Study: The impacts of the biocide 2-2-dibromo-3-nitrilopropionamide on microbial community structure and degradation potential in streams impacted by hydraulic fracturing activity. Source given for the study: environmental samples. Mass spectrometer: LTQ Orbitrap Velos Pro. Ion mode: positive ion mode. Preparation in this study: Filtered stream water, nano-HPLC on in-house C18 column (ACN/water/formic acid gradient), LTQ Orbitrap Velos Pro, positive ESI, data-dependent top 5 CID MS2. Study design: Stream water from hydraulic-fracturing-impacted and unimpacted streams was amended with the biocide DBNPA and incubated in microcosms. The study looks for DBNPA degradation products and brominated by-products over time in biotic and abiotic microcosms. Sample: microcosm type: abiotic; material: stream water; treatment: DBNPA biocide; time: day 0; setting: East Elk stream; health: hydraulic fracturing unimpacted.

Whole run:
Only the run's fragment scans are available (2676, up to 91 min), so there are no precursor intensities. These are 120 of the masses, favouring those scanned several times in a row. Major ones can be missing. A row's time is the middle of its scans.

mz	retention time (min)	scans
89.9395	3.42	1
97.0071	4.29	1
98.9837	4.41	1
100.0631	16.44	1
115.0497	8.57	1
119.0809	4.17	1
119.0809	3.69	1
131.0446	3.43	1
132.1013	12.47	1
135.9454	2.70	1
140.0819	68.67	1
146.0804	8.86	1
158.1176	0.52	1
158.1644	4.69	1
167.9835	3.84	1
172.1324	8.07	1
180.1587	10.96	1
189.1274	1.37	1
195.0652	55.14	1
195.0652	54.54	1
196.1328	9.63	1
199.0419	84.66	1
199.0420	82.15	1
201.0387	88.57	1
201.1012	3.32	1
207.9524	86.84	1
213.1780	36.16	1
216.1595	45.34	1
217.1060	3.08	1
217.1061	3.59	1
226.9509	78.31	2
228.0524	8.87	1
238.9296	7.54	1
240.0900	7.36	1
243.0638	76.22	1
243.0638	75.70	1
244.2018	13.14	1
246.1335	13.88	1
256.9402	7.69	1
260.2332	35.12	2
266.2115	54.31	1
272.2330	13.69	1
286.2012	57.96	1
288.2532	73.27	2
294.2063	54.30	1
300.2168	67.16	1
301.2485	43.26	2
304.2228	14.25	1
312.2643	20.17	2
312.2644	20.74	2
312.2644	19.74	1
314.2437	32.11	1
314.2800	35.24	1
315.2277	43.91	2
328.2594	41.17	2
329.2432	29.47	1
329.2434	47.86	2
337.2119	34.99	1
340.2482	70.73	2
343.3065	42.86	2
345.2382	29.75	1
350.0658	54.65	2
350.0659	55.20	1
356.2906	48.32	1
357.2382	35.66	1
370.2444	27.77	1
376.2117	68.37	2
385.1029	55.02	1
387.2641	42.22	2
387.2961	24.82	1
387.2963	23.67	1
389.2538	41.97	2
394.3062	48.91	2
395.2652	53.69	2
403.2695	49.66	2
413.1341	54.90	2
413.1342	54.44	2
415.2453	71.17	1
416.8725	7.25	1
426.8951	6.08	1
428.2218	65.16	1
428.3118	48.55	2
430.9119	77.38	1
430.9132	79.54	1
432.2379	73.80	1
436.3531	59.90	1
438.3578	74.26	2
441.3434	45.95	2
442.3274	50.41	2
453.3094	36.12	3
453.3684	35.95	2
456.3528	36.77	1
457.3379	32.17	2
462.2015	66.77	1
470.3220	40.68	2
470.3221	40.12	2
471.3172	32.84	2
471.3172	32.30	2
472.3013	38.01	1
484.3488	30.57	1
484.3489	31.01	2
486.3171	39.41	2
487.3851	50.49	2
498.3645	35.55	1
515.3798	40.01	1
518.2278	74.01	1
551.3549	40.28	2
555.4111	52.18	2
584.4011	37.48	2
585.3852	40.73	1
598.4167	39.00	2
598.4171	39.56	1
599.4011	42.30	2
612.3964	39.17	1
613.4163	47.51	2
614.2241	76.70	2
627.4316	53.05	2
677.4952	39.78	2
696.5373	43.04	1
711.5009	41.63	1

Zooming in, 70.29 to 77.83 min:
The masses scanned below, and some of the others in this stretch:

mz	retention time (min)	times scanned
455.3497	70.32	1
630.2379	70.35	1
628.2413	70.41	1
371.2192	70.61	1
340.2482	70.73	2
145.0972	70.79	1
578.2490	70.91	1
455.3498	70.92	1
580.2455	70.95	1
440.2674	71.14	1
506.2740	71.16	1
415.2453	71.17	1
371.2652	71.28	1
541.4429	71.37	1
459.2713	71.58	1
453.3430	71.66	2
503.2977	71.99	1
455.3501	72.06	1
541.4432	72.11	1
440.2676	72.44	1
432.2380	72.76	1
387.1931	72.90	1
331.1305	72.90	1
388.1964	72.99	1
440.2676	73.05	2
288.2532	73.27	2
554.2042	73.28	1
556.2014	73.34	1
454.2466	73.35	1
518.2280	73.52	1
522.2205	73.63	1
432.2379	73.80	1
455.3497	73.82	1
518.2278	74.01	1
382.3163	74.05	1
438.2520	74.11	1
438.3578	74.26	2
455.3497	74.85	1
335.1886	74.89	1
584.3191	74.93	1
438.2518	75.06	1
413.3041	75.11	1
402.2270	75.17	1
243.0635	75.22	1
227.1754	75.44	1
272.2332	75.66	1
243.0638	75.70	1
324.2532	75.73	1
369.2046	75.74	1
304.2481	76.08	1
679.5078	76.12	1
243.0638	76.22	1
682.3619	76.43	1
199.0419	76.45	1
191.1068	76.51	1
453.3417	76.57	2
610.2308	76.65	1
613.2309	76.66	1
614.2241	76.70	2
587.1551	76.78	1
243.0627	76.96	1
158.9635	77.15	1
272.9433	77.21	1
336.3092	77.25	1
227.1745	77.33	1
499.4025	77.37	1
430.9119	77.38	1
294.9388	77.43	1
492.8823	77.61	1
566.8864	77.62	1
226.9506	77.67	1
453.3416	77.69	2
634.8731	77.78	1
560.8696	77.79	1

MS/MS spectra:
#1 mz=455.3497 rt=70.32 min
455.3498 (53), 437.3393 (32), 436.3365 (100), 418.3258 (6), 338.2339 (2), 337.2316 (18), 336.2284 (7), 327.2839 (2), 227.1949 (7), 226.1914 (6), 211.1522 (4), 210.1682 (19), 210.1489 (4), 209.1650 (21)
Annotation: Ion formula probably C24H45N4O4+. The selected precursor is its M+2 isotope peak.

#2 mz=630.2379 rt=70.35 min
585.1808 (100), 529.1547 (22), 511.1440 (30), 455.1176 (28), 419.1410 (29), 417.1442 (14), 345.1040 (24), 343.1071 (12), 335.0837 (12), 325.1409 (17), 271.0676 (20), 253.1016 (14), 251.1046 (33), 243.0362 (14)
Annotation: Ion formula probably C28H40NO15+.
Annotated peaks: m/z 585.1808 C26H33O15+ (C2H7N lost) | m/z 529.1547 C23H29O14+ (C5H11NO lost) | m/z 511.1440 C23H27O13+ (C5H13NO2 lost) | m/z 455.1176 C20H23O12+ (C8H17NO3 lost) | m/z 419.1410 C14H27O14+ | m/z 417.1442 C21H23NO8+• | m/z 345.1040 C11H21O12+ | m/z 343.1071 C18H17NO6+• | m/z 271.0676 C8H15O10+ | m/z 253.1016 C20H13+ | m/z 243.0362 C6H11O10+

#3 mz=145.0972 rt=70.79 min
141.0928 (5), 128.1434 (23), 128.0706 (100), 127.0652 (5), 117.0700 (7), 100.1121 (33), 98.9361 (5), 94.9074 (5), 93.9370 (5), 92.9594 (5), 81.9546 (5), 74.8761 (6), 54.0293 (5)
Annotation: [M+H]+ of C6H12N2O2; best candidate, uncertain: Adipamide, NC(=O)CCCCC(N)=O.
Annotated peaks: m/z 128.0706 C6H10NO2+ (NH3 lost)
Structure candidates for C6H12N2O2 [M+H]+, most likely first: Adipamide, NC(=O)CCCCC(N)=O, p=0.63 | other, p=0.37

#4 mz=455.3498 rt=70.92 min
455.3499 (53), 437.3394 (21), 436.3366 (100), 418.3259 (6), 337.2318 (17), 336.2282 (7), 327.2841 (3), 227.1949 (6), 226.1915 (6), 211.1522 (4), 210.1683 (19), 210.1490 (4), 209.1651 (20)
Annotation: Ion formula probably C24H45N4O4+. The selected precursor is its M+2 isotope peak.

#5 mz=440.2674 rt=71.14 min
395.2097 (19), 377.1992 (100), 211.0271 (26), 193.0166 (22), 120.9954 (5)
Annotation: Precursor loses C2H7N to 395.2097. Candidate ion formulas, none certain: C20H42NO7S+ 0.51. If C20H42NO7S+: peaks explained: 395.2097 C18H35O7S+, 377.1992 C18H33O6S+, 211.0271 C6H11O6S+, 193.0166 C6H9O5S+, 120.9954 C3H5O3S+.

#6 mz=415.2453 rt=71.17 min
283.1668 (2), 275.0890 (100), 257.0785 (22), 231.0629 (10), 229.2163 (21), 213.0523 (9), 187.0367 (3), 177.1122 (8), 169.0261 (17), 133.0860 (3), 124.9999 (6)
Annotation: Candidate ion formulas, none certain: C18H40O8P+ 0.61; C23H36NaO5+ 0.11. Top candidate: [M+H]+ of C18H39O8P. If C18H40O8P+: assigned product ions: 275.0890 C8H20O8P+, 257.0785 C8H18O7P+, 231.0629 C6H16O7P+, 229.2163 C14H29O2+, 213.0523 C6H14O6P+, 177.1122 C8H17O4+, 169.0261 C4H10O5P+, 124.9999 C2H6O4P+.

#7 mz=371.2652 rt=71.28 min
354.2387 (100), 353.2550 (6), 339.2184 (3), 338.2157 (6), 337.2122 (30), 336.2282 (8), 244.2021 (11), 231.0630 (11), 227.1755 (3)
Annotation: [M+H]+ of C18H34N4O4; a weak lead is N'-[6-[(6-amino-6-oxohexanoyl)amino]hexyl]hexanediamide, NC(=O)CCCCC(=O)NCCCCCCNC(=O)CCCCC(N)=O or something close to it.
Annotated peaks: m/z 354.2387 C18H32N3O4+ (NH3 lost) | m/z 353.2550 C18H33N4O3+ (H2O lost) | m/z 336.2282 C18H30N3O3+ (H2O + NH3 lost) | m/z 244.2021 C12H26N3O2+ (C6H9NO2 lost)
Structure candidates for C18H34N4O4 [M+H]+, most likely first: N'-[6-[(6-amino-6-oxohexanoyl)amino]hexyl]hexanediamide, NC(=O)CCCCC(=O)NCCCCCCNC(=O)CCCCC(N)=O, p=0.22 | other, p=0.78

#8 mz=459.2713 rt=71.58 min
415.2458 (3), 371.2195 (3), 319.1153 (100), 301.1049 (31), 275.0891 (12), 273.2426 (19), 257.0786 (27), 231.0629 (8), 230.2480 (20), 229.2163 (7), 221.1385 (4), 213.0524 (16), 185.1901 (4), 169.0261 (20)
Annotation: [M+H]+ of C20H43O9P; a weak lead is CCCCCCCCCCOCCOCCOCCOCCOCCOP(=O)(O)O or something close to it. Class: Organic phosphoric acids and derivatives.
Annotated peaks: m/z 319.1153 C10H24O9P+ (C10H20 lost) | m/z 301.1049 C10H22O8P+ (C10H22O lost) | m/z 275.0891 C8H20O8P+ (C12H24O lost) | m/z 273.2426 C16H33O3+ (C4H11O6P lost) | m/z 257.0786 C8H18O7P+ | m/z 231.0629 C6H16O7P+ | m/z 229.2163 C14H29O2+ | m/z 221.1385 C10H21O5+ | m/z 213.0524 C6H14O6P+ | m/z 169.0261 C4H10O5P+
Structure candidates for C20H43O9P [M+H]+, most likely first: CCCCCCCCCCOCCOCCOCCOCCOCCOP(=O)(O)O, p=0.24 | other, p=0.76

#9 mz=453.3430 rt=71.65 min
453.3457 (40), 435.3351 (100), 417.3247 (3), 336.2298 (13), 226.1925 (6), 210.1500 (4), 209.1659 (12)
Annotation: [M+H]+ of C24H44N4O4; best candidate, uncertain: O=C1CCCCC(=O)NCCCCCCNC(=O)CCCCC(=O)NCCCCCCN1. Class: Lactams.
Annotated peaks: m/z 453.3457 C24H45N4O4+ precursor | m/z 435.3351 C24H43N4O3+ (H2O lost) | m/z 209.1659 C12H21N2O+
Structure candidates for C24H44N4O4 [M+H]+, most likely first: O=C1CCCCC(=O)NCCCCCCNC(=O)CCCCC(=O)NCCCCCCN1, p=0.64 | O=C1CCCCCNC(=O)CCCCCNC(=O)CCCCCNC(=O)CCCCCN1, p=0.08 | other, p=0.28

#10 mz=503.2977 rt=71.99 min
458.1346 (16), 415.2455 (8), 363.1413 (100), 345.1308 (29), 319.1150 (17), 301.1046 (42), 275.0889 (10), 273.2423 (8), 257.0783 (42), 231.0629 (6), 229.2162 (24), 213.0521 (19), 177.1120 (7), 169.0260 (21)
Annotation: Candidate ion formulas, none certain: C27H44NaO7+ 0.13.

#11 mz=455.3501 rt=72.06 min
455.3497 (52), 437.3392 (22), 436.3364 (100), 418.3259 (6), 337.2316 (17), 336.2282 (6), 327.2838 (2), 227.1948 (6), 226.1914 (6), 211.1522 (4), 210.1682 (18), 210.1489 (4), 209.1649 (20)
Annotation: Ion formula probably C24H45N4O4+. The selected precursor is its M+2 isotope peak.

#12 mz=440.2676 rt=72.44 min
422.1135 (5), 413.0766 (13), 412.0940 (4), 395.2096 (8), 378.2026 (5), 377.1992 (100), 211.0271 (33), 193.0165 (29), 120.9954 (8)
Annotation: Candidate ion formulas, none certain: C20H42NO7S+ 0.48.

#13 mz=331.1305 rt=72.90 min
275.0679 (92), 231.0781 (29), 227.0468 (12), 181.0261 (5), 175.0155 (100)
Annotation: Ion formula probably C15H24O6P+.
Annotated peaks: m/z 275.0679 C11H16O6P+ (C4H8 lost) | m/z 231.0781 C10H16O4P+ (C5H8O2 lost) | m/z 227.0468 C10H12O4P+ (C5H12O2 lost) | m/z 181.0261 C5H10O5P+ (C10H14O lost) | m/z 175.0155 C6H8O4P+ (C9H16O2 lost)
Structure candidates for C15H23O6P [M+H]+, most likely first: CCCCOP(=O)(OCC1(CO)COC1)Oc1ccccc1 (in silico), p=0.15 | other, p=0.85

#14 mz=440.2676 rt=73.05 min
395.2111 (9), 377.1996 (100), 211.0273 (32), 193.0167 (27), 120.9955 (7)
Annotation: Candidate ion formulas, none certain: C20H42NO7S+ 0.56. If C20H42NO7S+: fragments: 395.2111 C18H35O7S+, 377.1996 C18H33O6S+, 211.0273 C6H11O6S+, 193.0167 C6H9O5S+, 120.9955 C3H5O3S+.

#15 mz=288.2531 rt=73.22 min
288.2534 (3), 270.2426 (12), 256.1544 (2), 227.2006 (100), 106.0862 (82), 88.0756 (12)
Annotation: Likely Lauryl diethanolamide, CCCCCCCCCCCC(=O)N(CCO)CCO or a close isomer (C16H33NO3, [M+H]+). Class: Fatty Acyls.
Annotated peaks: m/z 288.2534 C16H34NO3+ precursor | m/z 270.2426 C16H32NO2+ (H2O lost) | m/z 227.2006 C14H27O2+ (C2H7NO lost) | m/z 106.0862 C4H12NO2+ (C12H22O lost) | m/z 88.0756 C4H10NO+
Structure candidates for C16H33NO3 [M+H]+, most likely first: Lauryl diethanolamide, CCCCCCCCCCCC(=O)N(CCO)CCO, p=0.43 | other, p=0.57

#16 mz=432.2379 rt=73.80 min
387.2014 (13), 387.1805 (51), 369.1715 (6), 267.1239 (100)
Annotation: Precursor loses C2H7N to 387.1805. Candidate ion formulas, none certain: C24H34NO6+ 0.62. If C24H34NO6+: assigned ions: 387.1805 C22H27O6+, 369.1715 C22H25O5+, 267.1239 C14H19O5+.

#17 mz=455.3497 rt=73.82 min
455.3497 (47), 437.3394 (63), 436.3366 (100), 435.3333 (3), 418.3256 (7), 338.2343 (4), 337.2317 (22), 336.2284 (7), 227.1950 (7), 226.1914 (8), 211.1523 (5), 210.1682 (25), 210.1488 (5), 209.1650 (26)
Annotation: Ion formula probably C24H45N4O4+. The selected precursor is its M+2 isotope peak.

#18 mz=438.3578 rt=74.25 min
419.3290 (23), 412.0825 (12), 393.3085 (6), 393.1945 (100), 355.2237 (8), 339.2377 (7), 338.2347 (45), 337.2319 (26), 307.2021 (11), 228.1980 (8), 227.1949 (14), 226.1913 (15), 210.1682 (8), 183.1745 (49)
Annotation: Ion formula probably C26H48NO4+. Some main peaks are unassigned, so the spectrum may be mixed.

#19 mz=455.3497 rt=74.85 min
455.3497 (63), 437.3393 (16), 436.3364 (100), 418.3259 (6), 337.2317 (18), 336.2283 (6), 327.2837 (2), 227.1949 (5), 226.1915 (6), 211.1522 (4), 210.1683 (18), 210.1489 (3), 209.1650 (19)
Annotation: Ion formula probably C24H45N4O4+. The selected precursor is its M+2 isotope peak.

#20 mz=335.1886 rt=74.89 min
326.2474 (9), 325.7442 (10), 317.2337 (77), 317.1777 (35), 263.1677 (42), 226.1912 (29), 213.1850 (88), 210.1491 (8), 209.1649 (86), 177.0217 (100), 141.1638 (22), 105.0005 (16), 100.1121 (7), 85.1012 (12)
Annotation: Precursor loses H2O to 317.1777. Low-mass fragments fit 141.1638 C10H21+, 100.1121 C6H14N+, 85.1012 C6H13+.

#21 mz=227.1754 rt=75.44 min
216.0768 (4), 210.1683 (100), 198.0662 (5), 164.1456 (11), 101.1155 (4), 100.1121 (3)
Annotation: Ion formula probably C12H23N2O2+. This ion alone may not settle the call. Some main peaks are unassigned, so the spectrum may be mixed.

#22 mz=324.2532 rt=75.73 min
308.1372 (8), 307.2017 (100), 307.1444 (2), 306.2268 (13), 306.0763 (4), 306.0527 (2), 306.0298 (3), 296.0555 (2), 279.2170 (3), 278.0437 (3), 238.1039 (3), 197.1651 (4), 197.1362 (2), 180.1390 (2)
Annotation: Ion formula probably C19H34NO3+. Some main peaks are unassigned, so the spectrum may be mixed.

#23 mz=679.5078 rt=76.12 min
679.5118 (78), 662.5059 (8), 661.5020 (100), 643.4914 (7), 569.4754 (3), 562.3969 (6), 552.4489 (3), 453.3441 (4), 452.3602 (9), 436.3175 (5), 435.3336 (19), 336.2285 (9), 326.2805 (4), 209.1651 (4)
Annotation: [M+H]+ of C36H66N6O6; best candidate, uncertain: O=C1CCCCC(=O)NCCCCCCNC(=O)CCCCC(=O)NCCCCCCNC(=O)CCCCC(=O)NCCCCCCN1.
Annotated peaks: m/z 679.5118 C36H67N6O6+ precursor | m/z 661.5020 C36H65N6O5+ (H2O lost) | m/z 643.4914 C36H63N6O4+ (2 H2O lost) | m/z 562.3969 C30H52N5O5+ (C6H15NO lost) | m/z 453.3441 C24H45N4O4+ | m/z 452.3602 C24H46N5O3+ | m/z 436.3175 C24H42N3O4+ | m/z 435.3336 C24H43N4O3+ | m/z 336.2285 C18H30N3O3+ | m/z 326.2805 C18H36N3O2+
Structure candidates for C36H66N6O6 [M+H]+, most likely first: O=C1CCCCC(=O)NCCCCCCNC(=O)CCCCC(=O)NCCCCCCNC(=O)CCCCC(=O)NCCCCCCN1, p=0.64 | other, p=0.36

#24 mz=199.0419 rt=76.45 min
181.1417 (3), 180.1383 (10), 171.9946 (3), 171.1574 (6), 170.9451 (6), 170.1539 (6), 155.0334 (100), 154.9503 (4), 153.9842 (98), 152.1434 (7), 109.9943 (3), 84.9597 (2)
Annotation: Precursor loses C2H7N to 153.9842.

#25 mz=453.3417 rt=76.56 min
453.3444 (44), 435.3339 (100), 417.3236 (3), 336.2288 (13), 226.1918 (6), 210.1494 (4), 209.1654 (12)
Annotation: [M+H]+ of C24H44N4O4; best candidate, uncertain: O=C1CCCCC(=O)NCCCCCCNC(=O)CCCCC(=O)NCCCCCCN1. Class: Lactams.
Annotated peaks: m/z 453.3444 C24H45N4O4+ precursor | m/z 435.3339 C24H43N4O3+ (H2O lost) | m/z 336.2288 C18H30N3O3+ (C6H15NO lost) | m/z 226.1918 C12H24N3O+ | m/z 209.1654 C12H21N2O+
Structure candidates for C24H44N4O4 [M+H]+, most likely first: O=C1CCCCC(=O)NCCCCCCNC(=O)CCCCC(=O)NCCCCCCN1, p=0.64 | O=C1CCCCCNC(=O)CCCCCNC(=O)CCCCCNC(=O)CCCCCN1, p=0.08 | other, p=0.28

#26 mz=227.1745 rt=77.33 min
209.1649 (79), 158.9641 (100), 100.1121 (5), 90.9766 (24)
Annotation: Ion formula probably C12H23N2O2+. The call may need more than this one scan. Some main peaks are unassigned, so the spectrum may be mixed.

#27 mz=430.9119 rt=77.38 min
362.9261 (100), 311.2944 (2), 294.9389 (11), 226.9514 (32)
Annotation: Likely salt cluster ion.

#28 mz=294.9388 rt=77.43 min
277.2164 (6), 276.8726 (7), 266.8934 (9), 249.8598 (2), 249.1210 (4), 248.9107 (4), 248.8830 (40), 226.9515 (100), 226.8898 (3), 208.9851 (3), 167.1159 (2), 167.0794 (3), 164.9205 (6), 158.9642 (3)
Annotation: Likely salt cluster ion.

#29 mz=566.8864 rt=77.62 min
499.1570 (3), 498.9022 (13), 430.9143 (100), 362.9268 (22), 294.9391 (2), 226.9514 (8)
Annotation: Likely salt cluster ion.

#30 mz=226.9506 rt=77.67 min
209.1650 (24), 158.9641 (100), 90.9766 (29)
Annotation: Likely salt cluster ion.

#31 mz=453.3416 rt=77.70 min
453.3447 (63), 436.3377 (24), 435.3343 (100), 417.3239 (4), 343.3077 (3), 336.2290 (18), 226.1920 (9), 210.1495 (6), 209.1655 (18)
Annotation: [M+H]+ of C24H44N4O4; best candidate, uncertain: O=C1CCCCC(=O)NCCCCCCNC(=O)CCCCC(=O)NCCCCCCN1. Class: Lactams.
Annotated peaks: m/z 453.3447 C24H45N4O4+ precursor | m/z 435.3343 C24H43N4O3+ (H2O lost) | m/z 417.3239 C24H41N4O2+ (2 H2O lost) | m/z 336.2290 C18H30N3O3+ (C6H15NO lost) | m/z 226.1920 C12H24N3O+ | m/z 210.1495 C12H20NO2+ | m/z 209.1655 C12H21N2O+
Structure candidates for C24H44N4O4 [M+H]+, most likely first: O=C1CCCCC(=O)NCCCCCCNC(=O)CCCCC(=O)NCCCCCCN1, p=0.65 | O=C1CCCCCNC(=O)CCCCCNC(=O)CCCCCNC(=O)CCCCCN1, p=0.08 | other, p=0.27

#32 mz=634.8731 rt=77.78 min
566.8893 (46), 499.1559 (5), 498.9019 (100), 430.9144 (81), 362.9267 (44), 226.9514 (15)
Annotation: Likely salt cluster ion.

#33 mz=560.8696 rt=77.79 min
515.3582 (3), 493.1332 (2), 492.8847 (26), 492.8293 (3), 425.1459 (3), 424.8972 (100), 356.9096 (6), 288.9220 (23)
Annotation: Likely inorganic or metal-containing ion.

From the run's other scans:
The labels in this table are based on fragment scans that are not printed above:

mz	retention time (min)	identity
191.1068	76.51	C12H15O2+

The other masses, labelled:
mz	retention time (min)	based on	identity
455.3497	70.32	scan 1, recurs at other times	perhaps an isotope peak of C24H45N4O4+ (perhaps background, or a peak's tail)
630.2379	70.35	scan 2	tentatively C28H40NO15+
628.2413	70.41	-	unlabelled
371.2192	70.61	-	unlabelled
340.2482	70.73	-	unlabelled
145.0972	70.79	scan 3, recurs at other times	tentatively Adipamide, C6H12N2O2 [M+H]+ (perhaps background, or a peak's tail)
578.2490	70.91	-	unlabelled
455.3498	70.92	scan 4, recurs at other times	perhaps an isotope peak of C24H45N4O4+ (perhaps background, or a peak's tail)
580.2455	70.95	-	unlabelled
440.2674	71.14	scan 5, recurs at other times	unlabelled (perhaps background, or a peak's tail)
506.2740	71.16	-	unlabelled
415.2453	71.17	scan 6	unlabelled
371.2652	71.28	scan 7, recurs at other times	tentatively N'-[6-[(6-amino-6-oxohexanoyl)amino]hexyl]hexanediamide or an isomer, C18H34N4O4 [M+H]+, usually a lab contaminant (perhaps background, or a peak's tail)
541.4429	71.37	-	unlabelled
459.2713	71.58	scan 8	tentatively CCCCCCCCCCOCCOCCOCCOCCOCCOP(=O)(O)O or an isomer, C20H43O9P [M+H]+, usually a lab contaminant
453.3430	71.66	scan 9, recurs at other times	tentatively O=C1CCCCC(=O)NCCCCCCNC(=O)CCCCC(=O)NCCCCCCN1, C24H44N4O4 [M+H]+, usually a lab contaminant (perhaps background, or a peak's tail)
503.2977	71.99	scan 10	unlabelled
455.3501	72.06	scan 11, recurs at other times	perhaps an isotope peak of C24H45N4O4+ (perhaps background, or a peak's tail)
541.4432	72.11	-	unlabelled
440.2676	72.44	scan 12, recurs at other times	unlabelled (perhaps background, or a peak's tail)
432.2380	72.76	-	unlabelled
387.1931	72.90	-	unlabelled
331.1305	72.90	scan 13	tentatively C15H24O6P+
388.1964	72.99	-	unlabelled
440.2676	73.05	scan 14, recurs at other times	unlabelled (perhaps background, or a peak's tail)
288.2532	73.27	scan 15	likely Lauryl diethanolamide or an isomer, C16H33NO3 [M+H]+, usually a lab contaminant
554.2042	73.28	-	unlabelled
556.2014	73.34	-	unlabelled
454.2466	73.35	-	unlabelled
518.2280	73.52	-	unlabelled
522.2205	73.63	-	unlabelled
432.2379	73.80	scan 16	unlabelled
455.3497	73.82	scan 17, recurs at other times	perhaps an isotope peak of C24H45N4O4+ (perhaps background, or a peak's tail)
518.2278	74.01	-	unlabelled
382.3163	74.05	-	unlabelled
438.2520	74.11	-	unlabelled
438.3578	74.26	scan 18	tentatively C26H48NO4+ (the spectrum may be mixed)
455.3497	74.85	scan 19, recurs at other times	perhaps an isotope peak of C24H45N4O4+ (perhaps background, or a peak's tail)
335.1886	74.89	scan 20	unlabelled
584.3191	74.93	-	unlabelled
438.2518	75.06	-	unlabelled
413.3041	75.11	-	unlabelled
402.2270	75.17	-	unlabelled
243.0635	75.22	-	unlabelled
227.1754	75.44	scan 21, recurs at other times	tentatively C12H23N2O2+ (the spectrum may be mixed) (perhaps background, or a peak's tail)
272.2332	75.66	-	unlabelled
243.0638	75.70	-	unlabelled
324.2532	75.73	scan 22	tentatively C19H34NO3+ (the spectrum may be mixed)
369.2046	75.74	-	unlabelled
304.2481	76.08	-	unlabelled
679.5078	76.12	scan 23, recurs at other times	tentatively O=C1CCCCC(=O)NCCCCCCNC(=O)CCCCC(=O)NCCCCCCNC(=O)CCCCC(=O)NCCCCCCN1, C36H66N6O6 [M+H]+, usually a lab contaminant (perhaps background, or a peak's tail)
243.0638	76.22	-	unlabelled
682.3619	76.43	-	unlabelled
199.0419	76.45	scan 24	unlabelled
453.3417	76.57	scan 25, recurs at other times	tentatively O=C1CCCCC(=O)NCCCCCCNC(=O)CCCCC(=O)NCCCCCCN1, C24H44N4O4 [M+H]+, usually a lab contaminant (perhaps background, or a peak's tail)
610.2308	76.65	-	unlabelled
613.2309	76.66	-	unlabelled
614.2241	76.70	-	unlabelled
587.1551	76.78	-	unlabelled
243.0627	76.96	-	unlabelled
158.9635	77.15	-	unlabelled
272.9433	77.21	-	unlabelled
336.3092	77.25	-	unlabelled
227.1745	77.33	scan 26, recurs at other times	tentatively C12H23N2O2+ (the spectrum may be mixed) (perhaps background, or a peak's tail)
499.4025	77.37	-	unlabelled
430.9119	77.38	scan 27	probably a salt cluster ion
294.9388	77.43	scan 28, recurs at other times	probably a salt cluster ion (perhaps background, or a peak's tail)
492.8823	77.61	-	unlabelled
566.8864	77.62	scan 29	probably a salt cluster ion
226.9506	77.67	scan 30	probably a salt cluster ion
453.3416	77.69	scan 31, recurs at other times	tentatively O=C1CCCCC(=O)NCCCCCCNC(=O)CCCCC(=O)NCCCCCCN1, C24H44N4O4 [M+H]+, usually a lab contaminant (perhaps background, or a peak's tail)
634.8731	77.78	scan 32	probably a salt cluster ion
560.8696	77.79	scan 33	probably an inorganic or metal-containing ion